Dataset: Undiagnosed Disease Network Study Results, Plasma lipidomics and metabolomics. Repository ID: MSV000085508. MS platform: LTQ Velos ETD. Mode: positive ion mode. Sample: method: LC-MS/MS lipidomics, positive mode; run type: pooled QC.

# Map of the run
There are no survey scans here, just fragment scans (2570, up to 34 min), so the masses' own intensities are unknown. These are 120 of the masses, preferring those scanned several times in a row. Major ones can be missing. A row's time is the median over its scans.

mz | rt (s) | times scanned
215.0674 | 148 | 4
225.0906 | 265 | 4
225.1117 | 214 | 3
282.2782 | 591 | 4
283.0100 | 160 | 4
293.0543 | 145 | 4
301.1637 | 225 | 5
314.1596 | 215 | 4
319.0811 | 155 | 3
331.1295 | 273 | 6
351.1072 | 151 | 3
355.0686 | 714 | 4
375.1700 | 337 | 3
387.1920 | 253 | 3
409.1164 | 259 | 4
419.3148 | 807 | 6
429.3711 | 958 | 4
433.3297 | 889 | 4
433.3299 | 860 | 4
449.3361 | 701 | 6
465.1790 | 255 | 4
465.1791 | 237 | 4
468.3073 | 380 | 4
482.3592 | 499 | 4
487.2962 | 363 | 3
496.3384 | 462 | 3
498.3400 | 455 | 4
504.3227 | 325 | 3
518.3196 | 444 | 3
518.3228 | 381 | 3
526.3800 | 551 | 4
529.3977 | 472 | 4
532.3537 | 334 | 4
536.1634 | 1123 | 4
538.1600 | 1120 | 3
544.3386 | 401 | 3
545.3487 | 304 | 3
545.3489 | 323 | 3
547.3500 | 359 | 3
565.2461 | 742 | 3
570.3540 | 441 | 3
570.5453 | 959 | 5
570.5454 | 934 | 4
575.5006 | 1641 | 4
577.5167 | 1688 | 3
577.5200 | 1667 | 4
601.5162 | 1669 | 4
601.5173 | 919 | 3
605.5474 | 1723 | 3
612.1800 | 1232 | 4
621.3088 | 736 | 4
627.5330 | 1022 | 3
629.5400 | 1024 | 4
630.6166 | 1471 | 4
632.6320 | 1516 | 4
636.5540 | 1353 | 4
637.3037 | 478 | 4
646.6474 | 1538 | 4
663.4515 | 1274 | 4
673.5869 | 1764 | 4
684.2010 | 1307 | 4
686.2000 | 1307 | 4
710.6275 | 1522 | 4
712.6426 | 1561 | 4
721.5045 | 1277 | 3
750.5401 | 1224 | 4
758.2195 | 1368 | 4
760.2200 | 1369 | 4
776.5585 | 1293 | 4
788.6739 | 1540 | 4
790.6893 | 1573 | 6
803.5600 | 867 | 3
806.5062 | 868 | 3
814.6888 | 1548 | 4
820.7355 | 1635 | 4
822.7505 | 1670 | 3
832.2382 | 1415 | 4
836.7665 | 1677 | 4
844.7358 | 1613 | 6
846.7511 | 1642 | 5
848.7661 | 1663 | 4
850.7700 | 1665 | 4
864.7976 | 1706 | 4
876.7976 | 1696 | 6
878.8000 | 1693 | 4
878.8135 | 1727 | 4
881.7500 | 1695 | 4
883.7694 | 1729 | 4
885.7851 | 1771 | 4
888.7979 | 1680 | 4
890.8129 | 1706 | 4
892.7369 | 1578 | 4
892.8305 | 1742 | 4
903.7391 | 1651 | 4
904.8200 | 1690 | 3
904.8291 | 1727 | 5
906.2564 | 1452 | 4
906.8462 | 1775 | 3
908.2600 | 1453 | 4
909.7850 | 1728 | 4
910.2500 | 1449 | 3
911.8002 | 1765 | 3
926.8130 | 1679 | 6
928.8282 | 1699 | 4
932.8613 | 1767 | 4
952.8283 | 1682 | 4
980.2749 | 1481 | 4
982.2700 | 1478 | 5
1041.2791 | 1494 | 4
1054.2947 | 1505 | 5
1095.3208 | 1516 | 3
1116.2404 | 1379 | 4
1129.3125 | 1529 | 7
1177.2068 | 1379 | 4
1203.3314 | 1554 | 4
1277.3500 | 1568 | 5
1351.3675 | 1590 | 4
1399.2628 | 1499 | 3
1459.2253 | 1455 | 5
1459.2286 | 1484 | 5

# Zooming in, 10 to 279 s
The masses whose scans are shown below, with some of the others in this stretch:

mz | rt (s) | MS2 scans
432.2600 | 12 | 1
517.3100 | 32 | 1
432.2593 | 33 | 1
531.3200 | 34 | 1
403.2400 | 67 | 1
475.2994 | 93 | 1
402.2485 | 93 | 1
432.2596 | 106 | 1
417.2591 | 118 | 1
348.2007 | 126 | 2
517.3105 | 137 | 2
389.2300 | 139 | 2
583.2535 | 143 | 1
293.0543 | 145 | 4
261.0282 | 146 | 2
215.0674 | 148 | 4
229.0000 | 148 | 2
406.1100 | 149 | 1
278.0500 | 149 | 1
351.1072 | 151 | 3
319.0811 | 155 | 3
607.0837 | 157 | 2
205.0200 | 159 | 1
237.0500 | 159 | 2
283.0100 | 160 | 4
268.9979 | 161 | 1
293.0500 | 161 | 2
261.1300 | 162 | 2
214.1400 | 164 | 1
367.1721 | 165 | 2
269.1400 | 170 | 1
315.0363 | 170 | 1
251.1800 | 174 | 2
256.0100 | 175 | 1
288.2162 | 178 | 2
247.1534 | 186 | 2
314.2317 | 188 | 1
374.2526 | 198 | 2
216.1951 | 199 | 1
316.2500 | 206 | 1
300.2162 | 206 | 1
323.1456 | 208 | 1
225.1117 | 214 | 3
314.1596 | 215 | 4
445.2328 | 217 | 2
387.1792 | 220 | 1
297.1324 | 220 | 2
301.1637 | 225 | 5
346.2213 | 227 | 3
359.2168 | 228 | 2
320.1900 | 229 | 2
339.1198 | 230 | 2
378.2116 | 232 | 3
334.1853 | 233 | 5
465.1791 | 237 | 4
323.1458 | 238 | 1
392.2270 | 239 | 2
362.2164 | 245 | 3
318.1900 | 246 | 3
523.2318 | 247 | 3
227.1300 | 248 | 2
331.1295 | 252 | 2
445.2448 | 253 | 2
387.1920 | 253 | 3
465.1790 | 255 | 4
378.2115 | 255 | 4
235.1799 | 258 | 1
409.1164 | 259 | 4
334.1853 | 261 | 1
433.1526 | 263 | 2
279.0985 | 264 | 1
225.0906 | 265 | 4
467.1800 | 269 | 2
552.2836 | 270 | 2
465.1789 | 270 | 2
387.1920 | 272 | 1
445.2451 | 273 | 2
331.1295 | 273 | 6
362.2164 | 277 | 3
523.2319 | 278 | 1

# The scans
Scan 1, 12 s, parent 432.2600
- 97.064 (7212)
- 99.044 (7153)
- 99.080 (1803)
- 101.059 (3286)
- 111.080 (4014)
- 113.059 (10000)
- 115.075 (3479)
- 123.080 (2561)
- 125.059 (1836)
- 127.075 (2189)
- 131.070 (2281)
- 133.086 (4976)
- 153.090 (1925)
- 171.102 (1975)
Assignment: Fragments with one fitting formula: 171.102 C9H15O3+, 133.086 C6H13O3+, 131.070 C6H11O3+, 127.075 C7H11O2+, 125.059 C7H9O2+, 115.075 C6H11O2+, 113.059 C6H9O2+, 111.080 C7H11O+. Often a marker: 133.086 (polyethylene glycol unit); isomers are possible. No formula scored well. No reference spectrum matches.

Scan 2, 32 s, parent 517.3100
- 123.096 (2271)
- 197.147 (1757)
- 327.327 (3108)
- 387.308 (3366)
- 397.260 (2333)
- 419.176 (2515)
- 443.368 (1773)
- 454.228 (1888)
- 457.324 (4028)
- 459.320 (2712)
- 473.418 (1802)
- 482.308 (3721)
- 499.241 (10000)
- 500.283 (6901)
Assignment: Losses from the precursor: NH3 to 500.283. No formula scored well. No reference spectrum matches.

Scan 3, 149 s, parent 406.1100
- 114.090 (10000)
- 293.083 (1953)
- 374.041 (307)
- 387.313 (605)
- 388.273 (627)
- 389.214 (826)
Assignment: Ranked ion formulas (unconfirmed): C17H21NNaO9+, score 0.12. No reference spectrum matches.

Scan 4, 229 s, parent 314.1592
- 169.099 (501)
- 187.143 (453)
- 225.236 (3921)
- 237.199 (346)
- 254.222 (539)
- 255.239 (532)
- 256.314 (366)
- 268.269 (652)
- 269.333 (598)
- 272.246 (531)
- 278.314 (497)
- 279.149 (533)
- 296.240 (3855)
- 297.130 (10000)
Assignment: Ion formula probably C15H24NO6+. A better scan would help confirm this.

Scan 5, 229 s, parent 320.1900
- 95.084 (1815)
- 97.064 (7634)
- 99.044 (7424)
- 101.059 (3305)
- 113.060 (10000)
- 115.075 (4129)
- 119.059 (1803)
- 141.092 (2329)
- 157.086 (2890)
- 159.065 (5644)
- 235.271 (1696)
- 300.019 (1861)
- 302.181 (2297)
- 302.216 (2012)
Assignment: Fragments with one fitting formula: 157.086 C8H13O3+, 115.075 C6H11O2+, 113.060 C6H9O2+, 101.059 C5H9O2+. No formula scored well. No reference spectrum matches.

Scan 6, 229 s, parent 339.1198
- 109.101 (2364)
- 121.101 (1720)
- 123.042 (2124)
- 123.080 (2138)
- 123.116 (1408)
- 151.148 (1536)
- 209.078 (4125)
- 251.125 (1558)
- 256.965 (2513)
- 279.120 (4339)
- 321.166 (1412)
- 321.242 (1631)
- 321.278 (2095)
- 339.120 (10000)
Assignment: Fragments with one fitting formula: 151.148 C11H19+, 123.116 C9H15+, 123.080 C8H11O+, 121.101 C9H13+, 109.101 C8H13+. No formula scored well. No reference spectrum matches.

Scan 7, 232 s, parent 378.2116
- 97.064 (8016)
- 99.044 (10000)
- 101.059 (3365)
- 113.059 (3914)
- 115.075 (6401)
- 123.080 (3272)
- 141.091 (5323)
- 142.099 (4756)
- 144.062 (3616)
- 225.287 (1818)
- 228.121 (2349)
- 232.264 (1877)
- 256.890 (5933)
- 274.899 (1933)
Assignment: Fragments with one fitting formula: 141.091 C8H13O2+, 123.080 C8H11O+, 115.075 C6H11O2+, 113.059 C6H9O2+, 101.059 C5H9O2+. Ranked ion formulas (unconfirmed): C17H32NO8+, score 0.35. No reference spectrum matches.

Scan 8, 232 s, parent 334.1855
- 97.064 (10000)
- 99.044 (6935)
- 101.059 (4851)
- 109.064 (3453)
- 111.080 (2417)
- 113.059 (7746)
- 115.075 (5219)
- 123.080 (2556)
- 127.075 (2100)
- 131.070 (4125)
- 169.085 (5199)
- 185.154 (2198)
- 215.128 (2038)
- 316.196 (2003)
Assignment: Likely formula C15H24O7 ([M+NH4]+, ion C15H28NO7+). A better scan would help confirm this.
Peak formulas, by exact mass: 97.064 = C6H9O+; 99.044 = C5H7O2+; 101.059 = C5H9O2+; 109.064 = C7H9O+; 111.080 = C7H11O+; 113.059 = C6H9O2+; 115.075 = C6H11O2+; 123.080 = C8H11O+; 127.075 = C7H11O2+; 131.070 = C6H11O3+; 169.085 = C9H13O3+; 185.154 = C11H21O2+; 215.128 = C11H19O4+

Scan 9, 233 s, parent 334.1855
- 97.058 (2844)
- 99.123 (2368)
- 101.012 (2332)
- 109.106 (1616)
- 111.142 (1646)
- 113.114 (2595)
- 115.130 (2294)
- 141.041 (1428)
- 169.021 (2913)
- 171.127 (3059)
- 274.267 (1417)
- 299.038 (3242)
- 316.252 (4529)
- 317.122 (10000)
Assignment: Ion formula probably C15H28NO7+. A better scan would help confirm this. Much of the strong signal is not assigned to this ion.

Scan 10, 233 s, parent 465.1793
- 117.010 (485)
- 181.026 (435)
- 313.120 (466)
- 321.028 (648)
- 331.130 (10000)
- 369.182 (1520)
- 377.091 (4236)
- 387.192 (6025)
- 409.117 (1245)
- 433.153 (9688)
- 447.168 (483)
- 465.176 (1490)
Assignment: Losses from the precursor: CH4O to 433.153, C4H8 to 409.117. Ranked ion formulas (unconfirmed): C20H35O8P2+, score 0.52. The first would be C20H34O8P2 as [M+H]+. Assuming C20H35O8P2+: peaks explained: 447.168 C20H33O7P2+, 433.153 C19H31O7P2+, 409.117 C16H27O8P2+, 377.091 C15H23O7P2+, 369.182 C19H30O5P+, 321.028 C11H15O7P2+, 313.120 C15H22O5P+, 181.026 C5H10O5P+. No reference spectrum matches.

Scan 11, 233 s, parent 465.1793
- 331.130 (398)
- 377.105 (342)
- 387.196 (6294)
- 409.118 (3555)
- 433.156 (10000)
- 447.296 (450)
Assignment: Losses from the precursor: C4H8 to 409.118. Ranked ion formulas (unconfirmed): C29H25N2O4+, score 0.56. The first would be C29H24N2O4 as [M+H]+. Assuming C29H25N2O4+: assigned ions: 433.156 C28H21N2O3+, 409.118 C25H17N2O4+. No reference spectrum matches.

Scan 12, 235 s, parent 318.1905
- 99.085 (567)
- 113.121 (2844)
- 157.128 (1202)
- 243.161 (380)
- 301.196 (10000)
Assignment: Ion formula probably C15H28NO6+. A better scan would help confirm this. Much of the strong signal is not assigned to this ion.

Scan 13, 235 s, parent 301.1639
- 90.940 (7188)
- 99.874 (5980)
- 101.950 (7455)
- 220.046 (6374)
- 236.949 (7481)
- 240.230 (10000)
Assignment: Ion formula probably C15H25O6+. Another ion of the same compound would help confirm this.

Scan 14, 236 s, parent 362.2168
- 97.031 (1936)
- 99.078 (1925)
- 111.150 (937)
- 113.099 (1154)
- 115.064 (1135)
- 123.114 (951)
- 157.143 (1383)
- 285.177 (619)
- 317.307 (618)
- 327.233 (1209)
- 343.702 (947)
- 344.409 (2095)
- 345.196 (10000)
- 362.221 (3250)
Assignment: Ion formula probably C17H32NO7+. A better scan would help confirm this. Much of the strong signal is not assigned to this ion.

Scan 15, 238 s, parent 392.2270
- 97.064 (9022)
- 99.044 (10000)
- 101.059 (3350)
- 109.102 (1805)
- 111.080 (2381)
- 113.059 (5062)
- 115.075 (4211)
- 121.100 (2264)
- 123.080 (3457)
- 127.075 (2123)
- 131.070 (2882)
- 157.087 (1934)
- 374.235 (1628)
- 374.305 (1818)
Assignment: Ion formula probably C18H34NO8+.
Peak formulas, by exact mass: 97.064 = C6H9O+; 99.044 = C5H7O2+; 101.059 = C5H9O2+; 109.102 = C8H13+; 111.080 = C7H11O+; 113.059 = C6H9O2+; 115.075 = C6H11O2+; 121.100 = C9H13+; 123.080 = C8H11O+; 127.075 = C7H11O2+; 131.070 = C6H11O3+

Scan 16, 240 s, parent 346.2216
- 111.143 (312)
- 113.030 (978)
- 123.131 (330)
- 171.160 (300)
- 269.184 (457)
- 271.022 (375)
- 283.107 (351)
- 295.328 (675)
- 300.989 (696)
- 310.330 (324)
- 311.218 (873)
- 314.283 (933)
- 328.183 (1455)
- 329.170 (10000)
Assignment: The ion is C17H32NO6+. A better scan would help confirm this. Much of the strong signal is not assigned to this ion.

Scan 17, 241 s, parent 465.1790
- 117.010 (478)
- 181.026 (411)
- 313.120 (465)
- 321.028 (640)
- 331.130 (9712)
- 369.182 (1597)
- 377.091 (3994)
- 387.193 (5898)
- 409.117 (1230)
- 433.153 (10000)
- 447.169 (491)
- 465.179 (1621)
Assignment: Losses from the precursor: CH4O to 433.153, C4H8 to 409.117. Ranked ion formulas (unconfirmed): C20H35O8P2+, score 0.56. The first would be C20H34O8P2 as [M+H]+. Assuming C20H35O8P2+: fragment formulas: 447.169 C20H33O7P2+, 433.153 C19H31O7P2+, 409.117 C16H27O8P2+, 377.091 C15H23O7P2+, 369.182 C19H30O5P+, 321.028 C11H15O7P2+, 313.120 C15H22O5P+, 181.026 C5H10O5P+. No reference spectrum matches.

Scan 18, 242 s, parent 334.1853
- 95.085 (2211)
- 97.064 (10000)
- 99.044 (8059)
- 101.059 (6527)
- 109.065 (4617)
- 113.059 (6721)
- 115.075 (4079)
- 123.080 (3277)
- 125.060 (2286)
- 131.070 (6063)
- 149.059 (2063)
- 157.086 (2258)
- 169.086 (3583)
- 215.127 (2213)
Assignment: Likely formula C15H24O7 ([M+NH4]+, ion C15H28NO7+). A better scan would help confirm this.
Peak formulas, by exact mass: 95.085 = C7H11+; 97.064 = C6H9O+; 99.044 = C5H7O2+; 101.059 = C5H9O2+; 109.065 = C7H9O+; 113.059 = C6H9O2+; 115.075 = C6H11O2+; 123.080 = C8H11O+; 125.060 = C7H9O2+; 131.070 = C6H11O3+; 149.059 = C9H9O2+; 157.086 = C8H13O3+; 169.086 = C9H13O3+; 215.127 = C11H19O4+

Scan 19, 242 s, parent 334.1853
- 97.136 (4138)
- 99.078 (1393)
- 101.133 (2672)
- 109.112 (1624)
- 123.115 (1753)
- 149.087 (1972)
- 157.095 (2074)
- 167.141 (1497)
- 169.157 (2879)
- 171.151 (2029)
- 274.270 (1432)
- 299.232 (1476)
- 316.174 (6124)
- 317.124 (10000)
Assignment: The ion is C15H28NO7+. A better scan would help confirm this. Much of the strong signal is not assigned to this ion.

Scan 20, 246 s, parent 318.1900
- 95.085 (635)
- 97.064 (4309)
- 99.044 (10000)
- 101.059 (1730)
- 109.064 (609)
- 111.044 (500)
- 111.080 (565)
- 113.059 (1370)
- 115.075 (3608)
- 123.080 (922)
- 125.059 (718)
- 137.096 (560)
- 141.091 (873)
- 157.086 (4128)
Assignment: Likely formula C15H24O6 ([M+NH4]+, ion C15H28NO6+).
Ranked candidates for C15H24O6 [M+NH4]+: CC=COC1C(C2COC(C)(C)O2)OC2OC(C)(C)OC21, p=0.11; not listed, p=0.89
Peak formulas, by exact mass: 95.085 = C7H11+; 97.064 = C6H9O+; 99.044 = C5H7O2+; 101.059 = C5H9O2+; 109.064 = C7H9O+; 111.044 = C6H7O2+; 111.080 = C7H11O+; 113.059 = C6H9O2+; 115.075 = C6H11O2+; 123.080 = C8H11O+; 125.059 = C7H9O2+; 137.096 = C9H13O+; 141.091 = C8H13O2+; 157.086 = C8H13O3+

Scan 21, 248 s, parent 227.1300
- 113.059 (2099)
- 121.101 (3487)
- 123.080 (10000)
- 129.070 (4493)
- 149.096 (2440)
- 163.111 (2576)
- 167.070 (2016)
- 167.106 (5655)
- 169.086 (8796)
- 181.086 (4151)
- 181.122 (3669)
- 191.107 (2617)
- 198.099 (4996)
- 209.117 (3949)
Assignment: Fragments with one fitting formula: 121.101 C9H13+. No formula scored well. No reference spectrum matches.

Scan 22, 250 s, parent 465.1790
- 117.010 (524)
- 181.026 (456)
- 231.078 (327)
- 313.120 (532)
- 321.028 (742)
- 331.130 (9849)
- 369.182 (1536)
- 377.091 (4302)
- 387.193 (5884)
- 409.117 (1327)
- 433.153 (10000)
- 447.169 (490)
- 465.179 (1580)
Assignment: Losses from the precursor: CH4O to 433.153, C4H8 to 409.117. Ranked ion formulas (unconfirmed): C20H35O8P2+, score 0.56. The first would be C20H34O8P2 as [M+H]+. Assuming C20H35O8P2+: assigned ions: 447.169 C20H33O7P2+, 433.153 C19H31O7P2+, 409.117 C16H27O8P2+, 377.091 C15H23O7P2+, 369.182 C19H30O5P+, 321.028 C11H15O7P2+, 313.120 C15H22O5P+, 181.026 C5H10O5P+. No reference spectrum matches.

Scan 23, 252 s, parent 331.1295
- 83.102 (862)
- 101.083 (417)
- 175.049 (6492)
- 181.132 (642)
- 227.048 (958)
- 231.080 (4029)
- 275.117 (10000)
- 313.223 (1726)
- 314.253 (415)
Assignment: No formula scored well. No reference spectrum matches.

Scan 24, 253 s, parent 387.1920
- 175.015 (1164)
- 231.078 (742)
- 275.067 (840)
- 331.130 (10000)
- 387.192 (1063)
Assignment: Losses from the precursor: C4H8 to 331.130. Ranked ion formulas (unconfirmed): C19H32O6P+, score 0.55; C24H28NaO3+, score 0.09. The first would be C19H31O6P as [M+H]+. Assuming C19H32O6P+: assigned ions: 331.130 C15H24O6P+, 275.067 C11H16O6P+, 231.078 C10H16O4P+, 175.015 C6H8O4P+. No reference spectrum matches.

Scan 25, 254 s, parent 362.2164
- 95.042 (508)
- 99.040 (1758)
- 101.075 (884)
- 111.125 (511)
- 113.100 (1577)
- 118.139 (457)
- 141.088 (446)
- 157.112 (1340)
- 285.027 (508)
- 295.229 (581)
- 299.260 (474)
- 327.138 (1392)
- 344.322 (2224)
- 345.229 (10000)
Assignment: The ion is C17H32NO7+. A better scan would help confirm this. Much of the strong signal is not assigned to this ion.

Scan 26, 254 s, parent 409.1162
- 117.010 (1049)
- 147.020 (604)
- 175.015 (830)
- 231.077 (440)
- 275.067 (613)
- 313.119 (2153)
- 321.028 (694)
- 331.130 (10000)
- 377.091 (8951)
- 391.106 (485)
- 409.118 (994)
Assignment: Likely metal adduct ion.

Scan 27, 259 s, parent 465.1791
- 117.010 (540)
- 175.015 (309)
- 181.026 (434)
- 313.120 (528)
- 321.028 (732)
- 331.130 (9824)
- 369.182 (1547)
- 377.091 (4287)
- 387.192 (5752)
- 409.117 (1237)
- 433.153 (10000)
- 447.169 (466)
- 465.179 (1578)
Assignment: Losses from the precursor: CH4O to 433.153, C4H8 to 409.117. Ranked ion formulas (unconfirmed): C20H35O8P2+, score 0.54. The first would be C20H34O8P2 as [M+H]+. Assuming C20H35O8P2+: fragments: 447.169 C20H33O7P2+, 433.153 C19H31O7P2+, 409.117 C16H27O8P2+, 377.091 C15H23O7P2+, 369.182 C19H30O5P+, 321.028 C11H15O7P2+, 313.120 C15H22O5P+, 181.026 C5H10O5P+. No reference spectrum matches.

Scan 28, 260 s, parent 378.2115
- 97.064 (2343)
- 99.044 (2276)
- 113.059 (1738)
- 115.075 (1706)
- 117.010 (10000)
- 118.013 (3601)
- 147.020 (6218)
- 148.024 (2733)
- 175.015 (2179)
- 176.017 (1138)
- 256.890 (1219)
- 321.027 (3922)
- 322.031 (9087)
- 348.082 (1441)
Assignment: Fragments with one fitting formula: 115.075 C6H11O2+, 113.059 C6H9O2+, 99.044 C5H7O2+, 97.064 C6H9O+. No formula scored well. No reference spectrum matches.

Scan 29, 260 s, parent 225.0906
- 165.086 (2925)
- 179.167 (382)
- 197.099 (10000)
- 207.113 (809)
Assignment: The ion is C15H13O2+. A better scan would help confirm this.

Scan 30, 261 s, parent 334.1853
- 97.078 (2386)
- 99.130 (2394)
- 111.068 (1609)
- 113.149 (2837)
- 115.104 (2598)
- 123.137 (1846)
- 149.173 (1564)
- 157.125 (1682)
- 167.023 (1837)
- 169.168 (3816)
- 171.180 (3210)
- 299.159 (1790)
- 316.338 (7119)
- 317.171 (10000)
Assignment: The ion is C15H28NO7+. A better scan would help confirm this. Much of the strong signal is not assigned to this ion.

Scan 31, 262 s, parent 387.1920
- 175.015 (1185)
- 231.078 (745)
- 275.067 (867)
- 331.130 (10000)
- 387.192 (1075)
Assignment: Losses from the precursor: C4H8 to 331.130. Ranked ion formulas (unconfirmed): C19H32O6P+, score 0.48. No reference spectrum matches.

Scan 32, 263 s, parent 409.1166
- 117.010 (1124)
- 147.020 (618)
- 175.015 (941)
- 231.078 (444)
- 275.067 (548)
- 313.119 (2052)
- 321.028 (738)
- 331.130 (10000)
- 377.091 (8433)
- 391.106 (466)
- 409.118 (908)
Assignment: Likely metal adduct ion.

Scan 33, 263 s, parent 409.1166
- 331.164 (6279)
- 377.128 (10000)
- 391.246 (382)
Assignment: Likely metal adduct ion. A better scan would help confirm this.

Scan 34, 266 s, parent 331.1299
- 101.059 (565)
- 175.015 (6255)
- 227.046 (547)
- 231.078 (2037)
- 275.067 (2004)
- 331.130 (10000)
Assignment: Ion formula probably C15H24O6P+.
Ranked candidates for C15H23O6P [M+H]+: CCCCOP(=O)(OCC1(CO)COC1)Oc1ccccc1 (in silico), p=0.15; not listed, p=0.85
Peak formulas, by exact mass: 101.059 = C5H9O2+; 175.015 = C6H8O4P+; 227.046 = C10H12O4P+; 231.078 = C10H16O4P+; 275.067 = C11H16O6P+; 331.130 = precursor

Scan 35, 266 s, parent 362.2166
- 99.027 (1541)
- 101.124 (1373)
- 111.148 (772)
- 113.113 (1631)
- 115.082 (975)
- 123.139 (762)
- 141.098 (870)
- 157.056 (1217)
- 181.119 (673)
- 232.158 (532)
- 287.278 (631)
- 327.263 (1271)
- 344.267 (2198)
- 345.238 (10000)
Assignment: The ion is C17H32NO7+. A better scan would help confirm this. Much of the strong signal is not assigned to this ion.

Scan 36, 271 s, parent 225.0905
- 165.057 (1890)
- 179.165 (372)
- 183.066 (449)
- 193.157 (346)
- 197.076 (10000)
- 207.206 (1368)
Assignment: The ion is C15H13O2+. A better scan would help confirm this. Much of the strong signal is not assigned to this ion.

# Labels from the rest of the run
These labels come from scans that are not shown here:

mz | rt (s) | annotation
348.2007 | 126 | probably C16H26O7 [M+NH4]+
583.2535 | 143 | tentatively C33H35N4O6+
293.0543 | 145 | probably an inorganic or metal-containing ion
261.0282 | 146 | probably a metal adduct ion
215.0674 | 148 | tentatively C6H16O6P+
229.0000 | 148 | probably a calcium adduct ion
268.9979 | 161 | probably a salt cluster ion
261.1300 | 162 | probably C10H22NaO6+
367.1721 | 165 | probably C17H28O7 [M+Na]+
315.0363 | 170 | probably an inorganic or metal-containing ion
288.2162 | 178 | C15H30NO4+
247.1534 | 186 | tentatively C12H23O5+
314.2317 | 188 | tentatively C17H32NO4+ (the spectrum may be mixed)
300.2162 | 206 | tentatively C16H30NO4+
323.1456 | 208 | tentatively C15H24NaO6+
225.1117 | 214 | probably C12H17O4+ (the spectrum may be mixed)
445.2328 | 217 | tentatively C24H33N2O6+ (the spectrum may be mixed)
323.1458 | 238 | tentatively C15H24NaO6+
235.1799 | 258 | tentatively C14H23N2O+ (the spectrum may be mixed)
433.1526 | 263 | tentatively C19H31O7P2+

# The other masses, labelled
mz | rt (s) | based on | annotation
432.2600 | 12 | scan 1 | unassigned
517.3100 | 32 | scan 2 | unassigned
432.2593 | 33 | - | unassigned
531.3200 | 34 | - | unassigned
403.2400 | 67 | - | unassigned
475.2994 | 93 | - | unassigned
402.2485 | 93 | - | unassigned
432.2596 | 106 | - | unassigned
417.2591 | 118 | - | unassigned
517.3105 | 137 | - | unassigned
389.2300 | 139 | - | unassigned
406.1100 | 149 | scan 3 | unassigned
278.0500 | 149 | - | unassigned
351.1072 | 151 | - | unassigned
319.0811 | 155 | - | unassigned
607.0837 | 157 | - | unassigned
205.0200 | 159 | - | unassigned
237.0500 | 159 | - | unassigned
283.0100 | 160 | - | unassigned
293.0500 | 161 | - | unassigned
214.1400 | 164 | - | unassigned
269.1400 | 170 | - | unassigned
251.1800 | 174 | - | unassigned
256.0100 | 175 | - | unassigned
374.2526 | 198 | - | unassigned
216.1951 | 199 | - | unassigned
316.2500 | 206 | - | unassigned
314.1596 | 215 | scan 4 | tentatively C15H24NO6+
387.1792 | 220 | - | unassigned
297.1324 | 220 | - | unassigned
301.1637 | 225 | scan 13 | tentatively C15H25O6+
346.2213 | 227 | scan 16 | probably C17H32NO6+ (the spectrum may be mixed)
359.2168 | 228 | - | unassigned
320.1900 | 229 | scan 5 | unassigned
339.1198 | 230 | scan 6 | unassigned
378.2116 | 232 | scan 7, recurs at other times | unassigned (perhaps background, or a peak's tail)
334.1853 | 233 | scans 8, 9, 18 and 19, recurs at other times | probably C15H24O7 [M+NH4]+ (perhaps background, or a peak's tail)
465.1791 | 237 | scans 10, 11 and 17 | unassigned
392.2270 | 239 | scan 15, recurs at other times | tentatively C18H34NO8+ (perhaps background, or a peak's tail)
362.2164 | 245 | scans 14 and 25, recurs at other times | tentatively C17H32NO7+ (the spectrum may be mixed) (perhaps background, or a peak's tail)
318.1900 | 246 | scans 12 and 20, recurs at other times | probably C15H24O6 [M+NH4]+ (perhaps background, or a peak's tail)
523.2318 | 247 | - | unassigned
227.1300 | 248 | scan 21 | unassigned
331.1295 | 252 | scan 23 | unassigned
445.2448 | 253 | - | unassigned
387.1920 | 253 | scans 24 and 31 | unassigned
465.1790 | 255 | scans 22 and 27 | unassigned
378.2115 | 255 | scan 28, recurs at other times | unassigned (perhaps background, or a peak's tail)
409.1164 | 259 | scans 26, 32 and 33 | probably a metal adduct ion
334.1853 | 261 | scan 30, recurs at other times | probably C15H28NO7+ (the spectrum may be mixed) (perhaps background, or a peak's tail)
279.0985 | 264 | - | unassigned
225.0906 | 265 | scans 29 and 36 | probably C15H13O2+
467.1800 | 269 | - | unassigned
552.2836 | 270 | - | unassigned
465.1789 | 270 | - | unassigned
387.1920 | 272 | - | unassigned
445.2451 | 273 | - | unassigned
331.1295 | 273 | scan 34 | tentatively C15H24O6P+
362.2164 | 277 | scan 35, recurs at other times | probably C17H32NO7+ (the spectrum may be mixed) (perhaps background, or a peak's tail)
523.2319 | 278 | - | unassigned